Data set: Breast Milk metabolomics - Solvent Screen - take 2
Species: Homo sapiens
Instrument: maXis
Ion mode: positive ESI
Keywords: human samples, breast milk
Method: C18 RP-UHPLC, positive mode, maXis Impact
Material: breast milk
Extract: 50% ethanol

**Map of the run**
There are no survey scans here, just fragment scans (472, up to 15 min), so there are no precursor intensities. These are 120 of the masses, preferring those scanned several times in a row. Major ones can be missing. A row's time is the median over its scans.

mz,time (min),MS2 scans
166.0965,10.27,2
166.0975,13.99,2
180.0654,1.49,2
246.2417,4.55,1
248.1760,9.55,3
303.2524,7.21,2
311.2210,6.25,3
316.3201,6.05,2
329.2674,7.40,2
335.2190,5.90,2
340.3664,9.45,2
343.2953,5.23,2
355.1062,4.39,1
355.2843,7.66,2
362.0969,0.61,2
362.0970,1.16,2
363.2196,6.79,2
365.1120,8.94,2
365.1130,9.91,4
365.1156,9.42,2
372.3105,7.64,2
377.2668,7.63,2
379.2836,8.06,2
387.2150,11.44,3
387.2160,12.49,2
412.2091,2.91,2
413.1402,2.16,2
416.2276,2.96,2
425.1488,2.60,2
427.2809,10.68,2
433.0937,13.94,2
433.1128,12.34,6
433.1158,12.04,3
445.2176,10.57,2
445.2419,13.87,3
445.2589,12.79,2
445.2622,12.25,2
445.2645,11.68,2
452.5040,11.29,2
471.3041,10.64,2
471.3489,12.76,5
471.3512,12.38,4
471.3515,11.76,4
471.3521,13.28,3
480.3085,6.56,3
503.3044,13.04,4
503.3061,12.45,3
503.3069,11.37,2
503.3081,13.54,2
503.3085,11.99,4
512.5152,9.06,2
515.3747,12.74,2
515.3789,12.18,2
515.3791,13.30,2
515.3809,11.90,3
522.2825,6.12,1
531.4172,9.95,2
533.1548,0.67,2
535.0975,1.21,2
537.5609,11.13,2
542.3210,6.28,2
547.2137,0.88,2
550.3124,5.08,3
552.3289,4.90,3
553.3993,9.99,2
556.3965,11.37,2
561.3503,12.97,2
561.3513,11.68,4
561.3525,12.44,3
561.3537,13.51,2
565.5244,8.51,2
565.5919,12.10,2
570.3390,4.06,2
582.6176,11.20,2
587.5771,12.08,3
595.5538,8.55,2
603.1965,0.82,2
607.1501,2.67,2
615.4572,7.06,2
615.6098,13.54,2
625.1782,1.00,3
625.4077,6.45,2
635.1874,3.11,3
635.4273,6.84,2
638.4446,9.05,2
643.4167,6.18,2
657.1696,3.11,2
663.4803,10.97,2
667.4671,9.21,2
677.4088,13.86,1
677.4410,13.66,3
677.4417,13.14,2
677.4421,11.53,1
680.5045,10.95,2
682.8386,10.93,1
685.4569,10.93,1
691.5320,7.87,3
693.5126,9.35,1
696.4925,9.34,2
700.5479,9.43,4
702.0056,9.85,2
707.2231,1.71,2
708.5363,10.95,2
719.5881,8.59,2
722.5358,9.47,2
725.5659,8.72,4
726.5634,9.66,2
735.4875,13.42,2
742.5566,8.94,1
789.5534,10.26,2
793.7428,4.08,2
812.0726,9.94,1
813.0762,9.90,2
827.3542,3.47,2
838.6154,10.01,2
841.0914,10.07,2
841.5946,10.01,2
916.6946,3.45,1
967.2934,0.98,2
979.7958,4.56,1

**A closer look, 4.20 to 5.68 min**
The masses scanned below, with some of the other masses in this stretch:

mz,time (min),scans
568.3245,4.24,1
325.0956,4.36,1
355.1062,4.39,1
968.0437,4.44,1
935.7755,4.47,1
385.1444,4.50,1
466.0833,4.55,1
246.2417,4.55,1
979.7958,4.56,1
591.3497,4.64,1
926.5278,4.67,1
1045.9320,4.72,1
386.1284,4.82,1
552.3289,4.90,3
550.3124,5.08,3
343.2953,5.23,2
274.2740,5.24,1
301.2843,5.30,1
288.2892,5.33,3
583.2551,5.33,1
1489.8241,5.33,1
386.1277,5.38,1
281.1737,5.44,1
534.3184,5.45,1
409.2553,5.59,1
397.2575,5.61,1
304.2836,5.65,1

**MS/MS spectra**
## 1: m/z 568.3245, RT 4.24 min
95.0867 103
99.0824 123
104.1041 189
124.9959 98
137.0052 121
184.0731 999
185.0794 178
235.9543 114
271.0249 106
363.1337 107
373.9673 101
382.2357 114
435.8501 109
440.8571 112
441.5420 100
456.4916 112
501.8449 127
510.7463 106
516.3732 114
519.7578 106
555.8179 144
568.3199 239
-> By mass alone: 95.0867 C7H11+. No formula scored well. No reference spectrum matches.

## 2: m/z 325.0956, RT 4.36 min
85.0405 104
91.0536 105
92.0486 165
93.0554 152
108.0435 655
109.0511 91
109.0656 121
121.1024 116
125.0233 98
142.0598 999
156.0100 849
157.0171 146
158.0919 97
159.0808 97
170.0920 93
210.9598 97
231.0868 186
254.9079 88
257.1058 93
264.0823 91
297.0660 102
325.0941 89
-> C13H17N4O4S+; most likely C13H16N4O4S as [M+H]+. No structure assigned. Likely class: Benzene and substituted derivatives.
Peak assignments:
m/z 85.0405 C3H5N2O+
m/z 91.0536 C7H7+
m/z 92.0486 C6H6N+
m/z 93.0554 C3H9O3+
m/z 108.0435 C6H6NO+
m/z 109.0656 C7H9O+
m/z 121.1024 C9H13+
m/z 125.0233 C6H5O3+
m/z 142.0598 C5H8N3O2+
m/z 157.0171 C4H5N4OS+
m/z 158.0919 C6H12N3O2+
m/z 159.0808 C11H11O+
m/z 170.0920 C7H12N3O2+
m/z 231.0868 C11H11N4O2+ (C2H6O2S lost)
m/z 264.0823 C12H14N3O2S+ (CH3NO2 lost)
m/z 297.0660 C11H13N4O4S+ (C2H4 lost)
m/z 325.0941 precursor

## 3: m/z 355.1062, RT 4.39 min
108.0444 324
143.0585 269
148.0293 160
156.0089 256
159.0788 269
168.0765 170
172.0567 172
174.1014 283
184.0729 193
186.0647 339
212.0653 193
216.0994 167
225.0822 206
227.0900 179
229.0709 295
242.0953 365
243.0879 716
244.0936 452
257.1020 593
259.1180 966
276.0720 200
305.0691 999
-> Ranked ion formulas (unconfirmed): C14H19N4O5S+, score 0.13. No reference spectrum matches.

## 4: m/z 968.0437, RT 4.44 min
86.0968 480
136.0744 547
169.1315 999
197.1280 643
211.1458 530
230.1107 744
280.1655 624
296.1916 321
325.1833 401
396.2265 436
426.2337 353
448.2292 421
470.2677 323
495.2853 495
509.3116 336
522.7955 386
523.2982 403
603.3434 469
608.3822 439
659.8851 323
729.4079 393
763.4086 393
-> By mass alone: 86.0968 C5H12N+. Possible markers: 86.0968 (leucine or isoleucine immonium). No formula scored well. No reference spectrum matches.

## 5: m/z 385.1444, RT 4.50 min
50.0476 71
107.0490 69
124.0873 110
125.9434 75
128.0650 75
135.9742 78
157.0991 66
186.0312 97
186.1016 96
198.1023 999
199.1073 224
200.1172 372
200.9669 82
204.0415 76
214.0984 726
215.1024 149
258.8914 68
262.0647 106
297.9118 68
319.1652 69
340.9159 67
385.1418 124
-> C18H21N6O2S+; most likely C18H20N6O2S as [M+H]+. No structure assigned. A better scan would help confirm this.
Candidates for C18H20N6O2S [M+H]+, with the chance of each:
Cc1cc(C)nc(Nc2ccc(S(=O)(=O)Nc3nc(C)cc(C)n3)cc2)n1 (in silico), p=0.14
none of these, p=0.86
Peak assignments:
m/z 107.0490 C7H7O+
m/z 124.0873 C6H10N3+
m/z 186.1016 C11H12N3+
m/z 200.1172 C12H14N3+
m/z 262.0647 C12H12N3O2S+
m/z 319.1652 C18H19N6+ (H2O2S lost)
m/z 385.1418 precursor

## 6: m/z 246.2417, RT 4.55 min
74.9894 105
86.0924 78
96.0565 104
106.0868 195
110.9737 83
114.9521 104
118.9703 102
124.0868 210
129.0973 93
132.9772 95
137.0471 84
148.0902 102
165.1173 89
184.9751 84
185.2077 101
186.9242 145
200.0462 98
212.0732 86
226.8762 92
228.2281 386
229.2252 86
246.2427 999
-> Tentative composition C14H32NO2+. A better scan would help confirm this.

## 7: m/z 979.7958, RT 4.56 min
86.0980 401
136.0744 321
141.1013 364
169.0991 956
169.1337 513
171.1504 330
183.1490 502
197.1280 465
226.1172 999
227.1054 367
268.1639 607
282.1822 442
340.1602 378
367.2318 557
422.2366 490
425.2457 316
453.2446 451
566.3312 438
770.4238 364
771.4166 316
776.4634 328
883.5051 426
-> By mass alone: 86.0980 C5H12N+. Possible markers: 86.0980 (leucine or isoleucine immonium). No formula scored well. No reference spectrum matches.

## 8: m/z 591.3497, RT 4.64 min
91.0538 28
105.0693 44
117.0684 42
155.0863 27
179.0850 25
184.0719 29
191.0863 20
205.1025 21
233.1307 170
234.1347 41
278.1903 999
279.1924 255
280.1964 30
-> No formula scored well. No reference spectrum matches.

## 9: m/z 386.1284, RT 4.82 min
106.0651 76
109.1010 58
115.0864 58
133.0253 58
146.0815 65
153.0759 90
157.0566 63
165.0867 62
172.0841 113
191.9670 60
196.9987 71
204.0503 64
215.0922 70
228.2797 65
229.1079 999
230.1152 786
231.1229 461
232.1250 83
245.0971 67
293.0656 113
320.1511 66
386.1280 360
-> C18H20N5O3S+; most likely C18H19N5O3S as [M+H]+. No structure assigned.
Candidates for C18H19N5O3S [M+H]+, with the chance of each:
COc1ccc(C)c(Nc2nccnc2NS(=O)(=O)c2cccc(N)c2)c1, p=0.15
none of these, p=0.85
Peak assignments:
m/z 106.0651 C7H8N+
m/z 109.1010 C8H13+
m/z 115.0864 C5H11N2O+
m/z 146.0815 C6H12NO3+
m/z 153.0759 C6H9N4O+
m/z 204.0503 C8H6N5O2+
m/z 215.0922 C11H11N4O+
m/z 229.1079 C12H13N4O+
m/z 231.1229 C12H15N4O+
m/z 293.0656 C15H9N4O3+
m/z 320.1511 C18H18N5O+ (H2O2S lost)
m/z 386.1280 precursor

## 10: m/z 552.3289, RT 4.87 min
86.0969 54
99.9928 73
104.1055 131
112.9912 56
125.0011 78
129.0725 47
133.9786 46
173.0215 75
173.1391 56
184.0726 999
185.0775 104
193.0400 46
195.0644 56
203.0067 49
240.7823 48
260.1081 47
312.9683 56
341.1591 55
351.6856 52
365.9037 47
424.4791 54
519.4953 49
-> Tentative composition C26H51NO9P+.
Peak assignments:
m/z 86.0969 C5H12N+
m/z 104.1055 C5H14NO+
m/z 125.0011 C2H6O4P+
m/z 184.0726 C5H15NO4P+
m/z 195.0644 C10H11O4+
m/z 260.1081 C18H14NO+

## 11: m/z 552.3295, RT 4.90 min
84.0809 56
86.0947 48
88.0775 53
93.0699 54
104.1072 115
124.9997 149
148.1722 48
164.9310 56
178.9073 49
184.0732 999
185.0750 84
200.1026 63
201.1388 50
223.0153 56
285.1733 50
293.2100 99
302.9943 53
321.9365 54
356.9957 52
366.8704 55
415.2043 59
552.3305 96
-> Tentative composition C26H51NO9P+.
Peak assignments:
m/z 84.0809 C5H10N+
m/z 86.0947 C5H12N+
m/z 93.0699 C7H9+
m/z 104.1072 C5H14NO+
m/z 124.9997 C2H6O4P+
m/z 184.0732 C5H15NO4P+
m/z 200.1026 C6H19NO4P+
m/z 293.2100 C18H29O3+
m/z 415.2043 C17H36O9P+
m/z 552.3305 precursor

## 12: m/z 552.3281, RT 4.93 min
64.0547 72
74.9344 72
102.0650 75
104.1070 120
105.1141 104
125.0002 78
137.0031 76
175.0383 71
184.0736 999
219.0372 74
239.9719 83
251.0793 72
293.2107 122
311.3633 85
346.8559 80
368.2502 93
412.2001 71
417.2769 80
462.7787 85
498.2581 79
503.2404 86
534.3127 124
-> Tentative composition C26H51NO9P+.
Peak assignments:
m/z 104.1070 C5H14NO+
m/z 125.0002 C2H6O4P+
m/z 293.2107 C18H29O3+
m/z 417.2769 C22H42O5P+
m/z 534.3127 C26H49NO8P+ (H2O lost)

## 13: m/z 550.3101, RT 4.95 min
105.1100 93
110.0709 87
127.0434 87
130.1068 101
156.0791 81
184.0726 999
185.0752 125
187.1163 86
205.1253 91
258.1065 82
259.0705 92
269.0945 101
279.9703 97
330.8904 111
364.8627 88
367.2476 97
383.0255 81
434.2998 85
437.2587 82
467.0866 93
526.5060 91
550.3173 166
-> C26H49NO9P+; most likely C26H48NO9P as [M+H]+. No structure assigned. Likely class: Glycerophospholipids. A better scan would help confirm this.
Peak assignments:
m/z 184.0726 C5H15NO4P+
m/z 259.0705 C11H16O5P+
m/z 367.2476 C21H35O5+
m/z 434.2998 C22H45NO5P+
m/z 550.3173 precursor

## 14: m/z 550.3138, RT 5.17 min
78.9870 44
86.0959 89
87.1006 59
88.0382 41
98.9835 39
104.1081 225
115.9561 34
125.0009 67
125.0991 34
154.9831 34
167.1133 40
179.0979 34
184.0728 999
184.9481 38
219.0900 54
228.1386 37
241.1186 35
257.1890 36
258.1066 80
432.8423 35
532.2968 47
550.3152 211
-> C26H49NO9P+; most likely C26H48NO9P as [M+H]+. No structure assigned. Likely class: Glycerophospholipids. A better scan would help confirm this.
Peak assignments:
m/z 86.0959 C5H12N+
m/z 88.0382 C3H6NO2+
m/z 104.1081 C5H14NO+
m/z 125.0009 C2H6O4P+
m/z 184.0728 C5H15NO4P+
m/z 532.2968 C26H47NO8P+ (H2O lost)
m/z 550.3152 precursor

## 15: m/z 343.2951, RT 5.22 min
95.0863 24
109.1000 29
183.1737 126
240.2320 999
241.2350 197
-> Ion formula C19H39N2O3+; adduct and structure open. Likely class: Carboxylic acids and derivatives.
Peak assignments:
m/z 183.1737 C12H23O+
m/z 240.2320 C15H30NO+

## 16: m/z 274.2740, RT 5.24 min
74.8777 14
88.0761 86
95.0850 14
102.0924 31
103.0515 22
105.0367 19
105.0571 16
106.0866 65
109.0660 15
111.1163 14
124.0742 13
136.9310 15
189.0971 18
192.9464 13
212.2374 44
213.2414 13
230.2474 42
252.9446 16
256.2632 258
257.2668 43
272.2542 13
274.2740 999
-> Ion formula C16H36NO2+; adduct and structure open.
Candidates, with the chance of each:
Palmitic acid, CCCCCCCCCCCCCCCC(=O)O as [M+NH4]+, p=0.28
Lauryldiethanolamine, CCCCCCCCCCCCN(CCO)CCO as [M+H]+, p=0.12
none of these, p=0.60
Peak assignments:
m/z 88.0761 C4H10NO+
m/z 95.0850 C7H11+
m/z 102.0924 C5H12NO+
m/z 106.0866 C4H12NO2+
m/z 111.1163 C8H15+
m/z 212.2374 C14H30N+ (C2H6O2 lost)
m/z 230.2474 C14H32NO+ (C2H4O lost)
m/z 256.2632 C16H34NO+ (H2O lost)
m/z 274.2740 precursor

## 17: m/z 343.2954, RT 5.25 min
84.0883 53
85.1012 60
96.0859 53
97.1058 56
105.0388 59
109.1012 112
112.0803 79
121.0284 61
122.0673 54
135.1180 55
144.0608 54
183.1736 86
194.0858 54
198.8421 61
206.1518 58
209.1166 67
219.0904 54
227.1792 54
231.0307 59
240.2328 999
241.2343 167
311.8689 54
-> Tentative composition C19H39N2O3+. Likely class: Carboxylic acids and derivatives.
Peak assignments:
m/z 85.1012 C6H13+
m/z 109.1012 C8H13+
m/z 121.0284 C7H5O2+
m/z 135.1180 C10H15+
m/z 183.1736 C12H23O+
m/z 240.2328 C15H30NO+

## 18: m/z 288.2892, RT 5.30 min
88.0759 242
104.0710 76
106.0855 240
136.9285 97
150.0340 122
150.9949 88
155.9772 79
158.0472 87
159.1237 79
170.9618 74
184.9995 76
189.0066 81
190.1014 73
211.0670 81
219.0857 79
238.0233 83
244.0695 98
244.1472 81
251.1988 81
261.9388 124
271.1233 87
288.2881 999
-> Tentative composition C17H38NO2+.

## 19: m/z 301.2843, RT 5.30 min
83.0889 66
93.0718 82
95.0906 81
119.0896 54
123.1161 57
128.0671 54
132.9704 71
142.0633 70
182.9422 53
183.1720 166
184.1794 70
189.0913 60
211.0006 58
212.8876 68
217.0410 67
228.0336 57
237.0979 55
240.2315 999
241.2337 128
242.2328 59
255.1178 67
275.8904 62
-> C17H37N2O2+; most likely C17H36N2O2 as [M+H]+. No structure assigned.
Peak assignments:
m/z 123.1161 C9H15+
m/z 240.2315 C15H30NO+ (C2H7NO lost)

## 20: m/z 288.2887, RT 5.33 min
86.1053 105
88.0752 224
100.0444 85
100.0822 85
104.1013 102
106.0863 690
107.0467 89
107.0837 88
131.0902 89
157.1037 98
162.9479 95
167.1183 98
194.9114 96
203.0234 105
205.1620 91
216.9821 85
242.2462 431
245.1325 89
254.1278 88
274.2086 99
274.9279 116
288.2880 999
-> Tentative composition C17H38NO2+.

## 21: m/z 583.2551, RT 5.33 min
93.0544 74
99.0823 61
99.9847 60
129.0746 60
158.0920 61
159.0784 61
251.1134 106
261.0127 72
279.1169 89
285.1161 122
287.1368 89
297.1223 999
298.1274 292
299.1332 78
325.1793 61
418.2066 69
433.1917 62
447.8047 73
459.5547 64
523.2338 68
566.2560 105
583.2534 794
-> Tentative composition C33H35N4O6+.
Peak assignments:
m/z 93.0544 C3H9O3+
m/z 158.0920 C6H12N3O2+
m/z 251.1134 C11H15N4O3+
m/z 279.1169 C22H15+
m/z 325.1793 C21H25O3+
m/z 433.1917 C29H25N2O2+
m/z 523.2338 C31H31N4O4+ (C2H4O2 lost)
m/z 583.2534 precursor

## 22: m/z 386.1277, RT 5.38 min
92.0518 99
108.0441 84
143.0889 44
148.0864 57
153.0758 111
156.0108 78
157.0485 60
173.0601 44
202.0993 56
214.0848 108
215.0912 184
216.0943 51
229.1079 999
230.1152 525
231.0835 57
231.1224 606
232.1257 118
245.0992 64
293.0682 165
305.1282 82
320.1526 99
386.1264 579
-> C18H20N5O3S+; most likely C18H19N5O3S as [M+H]+. No structure assigned. Likely class: Benzene and substituted derivatives.
Candidates for C18H19N5O3S [M+H]+, with the chance of each:
Nc1ccc(S(=O)(=O)Nc2nc3ccccc3nc2N2CCOCC2)cc1, p=0.11
none of these, p=0.89
Peak assignments:
m/z 92.0518 C3H10NS+
m/z 108.0441 C6H6NO+
m/z 143.0889 C8H15S+
m/z 148.0864 C8H10N3+
m/z 153.0758 C6H9N4O+
m/z 156.0108 C6H6NO2S+
m/z 173.0601 C11H9O2+
m/z 214.0848 C13H12NO2+
m/z 229.1079 C12H13N4O+
m/z 231.0835 C14H15OS+
m/z 245.0992 C15H17OS+
m/z 320.1526 C18H18N5O+ (H2O2S lost)
m/z 386.1264 precursor

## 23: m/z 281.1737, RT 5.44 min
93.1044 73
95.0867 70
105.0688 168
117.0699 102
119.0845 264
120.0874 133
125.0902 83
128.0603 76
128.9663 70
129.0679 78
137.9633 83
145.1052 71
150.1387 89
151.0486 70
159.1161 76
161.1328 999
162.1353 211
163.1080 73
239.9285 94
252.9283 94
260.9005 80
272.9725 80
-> C16H25O4+; most likely C16H24O4 as [M+H]+. No structure assigned.
Candidates for C16H24O4 [M+H]+, with the chance of each:
CC1CCCC=CC2CC(O)CC2C(O)C=CC(=O)O1, p=0.11
CC(=O)OC1CC(O)C2=CCCC(C)C2(C)C1C(C)=O, p=0.05
4-epi-8alpha-hydroxy-15-epi-brefeldin C, CC1CCCC=CC2C(O)CCC2C(O)C=CC(=O)O1, p=0.04
none of these, p=0.80
Peak assignments:
m/z 95.0867 C7H11+
m/z 105.0688 C8H9+
m/z 117.0699 C9H9+
m/z 119.0845 C9H11+
m/z 129.0679 C10H9+
m/z 159.1161 C12H15+
m/z 161.1328 C12H17+

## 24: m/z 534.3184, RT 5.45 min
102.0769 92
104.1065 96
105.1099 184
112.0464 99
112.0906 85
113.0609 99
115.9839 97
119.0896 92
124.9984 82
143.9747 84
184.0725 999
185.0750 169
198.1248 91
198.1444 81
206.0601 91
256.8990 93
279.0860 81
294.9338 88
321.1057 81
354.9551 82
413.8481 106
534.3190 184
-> Tentative composition C26H49NO8P+.
Peak assignments:
m/z 104.1065 C5H14NO+
m/z 113.0609 C6H9O2+
m/z 124.9984 C2H6O4P+
m/z 184.0725 C5H15NO4P+
m/z 198.1248 C7H21NO3P+
m/z 206.0601 C14H8NO+
m/z 534.3190 precursor

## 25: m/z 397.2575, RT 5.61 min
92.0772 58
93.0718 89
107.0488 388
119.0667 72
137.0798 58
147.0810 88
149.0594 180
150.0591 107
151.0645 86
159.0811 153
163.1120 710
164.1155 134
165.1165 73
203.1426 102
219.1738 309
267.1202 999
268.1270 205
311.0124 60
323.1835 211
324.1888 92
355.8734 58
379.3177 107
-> Tentatively CC(C)(C)c1cc(CCC(=O)OCC(CO)(CO)CO)cc(C(C)(C)C)c1O (C22H36O6, [M+H]+). A better scan would help confirm this.
Candidates for C22H36O6 [M+H]+, with the chance of each:
CC(C)(C)c1cc(CCC(=O)OCC(CO)(CO)CO)cc(C(C)(C)C)c1O, p=0.65
CC(C)(C)c1cc(CCC(=O)C(O)C(CO)(CO)CO)cc(C(C)(C)C)c1O, p=0.03
none of these, p=0.32
Peak assignments:
m/z 107.0488 C7H7O+
m/z 137.0798 C5H13O4+
m/z 147.0810 C10H11O+
m/z 149.0594 C9H9O2+
m/z 159.0811 C11H11O+
m/z 163.1120 C11H15O+
m/z 203.1426 C14H19O+
m/z 219.1738 C15H23O+
m/z 267.1202 C14H19O5+
m/z 323.1835 C18H27O5+ (C4H10O lost)

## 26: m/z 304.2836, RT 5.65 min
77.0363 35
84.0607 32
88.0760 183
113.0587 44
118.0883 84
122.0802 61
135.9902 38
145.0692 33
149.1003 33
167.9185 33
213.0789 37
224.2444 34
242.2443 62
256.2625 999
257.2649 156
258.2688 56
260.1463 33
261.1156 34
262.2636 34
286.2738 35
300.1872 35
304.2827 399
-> Tentative composition C17H38NO3+.
Peak assignments:
m/z 88.0760 C4H10NO+
m/z 113.0587 C6H9O2+
m/z 122.0802 C4H12NO3+
m/z 256.2625 C16H34NO+ (CH4O2 lost)
m/z 304.2827 precursor

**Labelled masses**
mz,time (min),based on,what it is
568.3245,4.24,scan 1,unknown
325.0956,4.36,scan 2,probably C13H16N4O4S [M+H]+
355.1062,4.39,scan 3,unknown
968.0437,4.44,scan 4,unknown
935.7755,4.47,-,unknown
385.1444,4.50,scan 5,probably C18H20N6O2S [M+H]+
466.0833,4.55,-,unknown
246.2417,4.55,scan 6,tentatively C14H32NO2+
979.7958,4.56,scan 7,unknown
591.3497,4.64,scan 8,unknown
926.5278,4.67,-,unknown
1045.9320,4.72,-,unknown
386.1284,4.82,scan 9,probably C18H19N5O3S [M+H]+
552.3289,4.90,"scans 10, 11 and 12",tentatively C26H51NO9P+
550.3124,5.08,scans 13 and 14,probably C26H48NO9P [M+H]+
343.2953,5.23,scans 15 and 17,C19H39N2O3+
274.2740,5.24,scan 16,C16H36NO2+
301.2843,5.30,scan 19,probably C17H36N2O2 [M+H]+
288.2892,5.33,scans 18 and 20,tentatively C17H38NO2+
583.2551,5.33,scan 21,tentatively C33H35N4O6+
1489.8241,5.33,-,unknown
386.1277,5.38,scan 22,probably C18H19N5O3S [M+H]+
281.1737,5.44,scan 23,probably C16H24O4 [M+H]+
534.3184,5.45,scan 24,tentatively C26H49NO8P+
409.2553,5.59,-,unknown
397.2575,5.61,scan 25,"tentatively CC(C)(C)c1cc(CCC(=O)OCC(CO)(CO)CO)cc(C(C)(C)C)c1O, C22H36O6 [M+H]+, usually a lab contaminant"
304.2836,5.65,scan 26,tentatively C17H38NO3+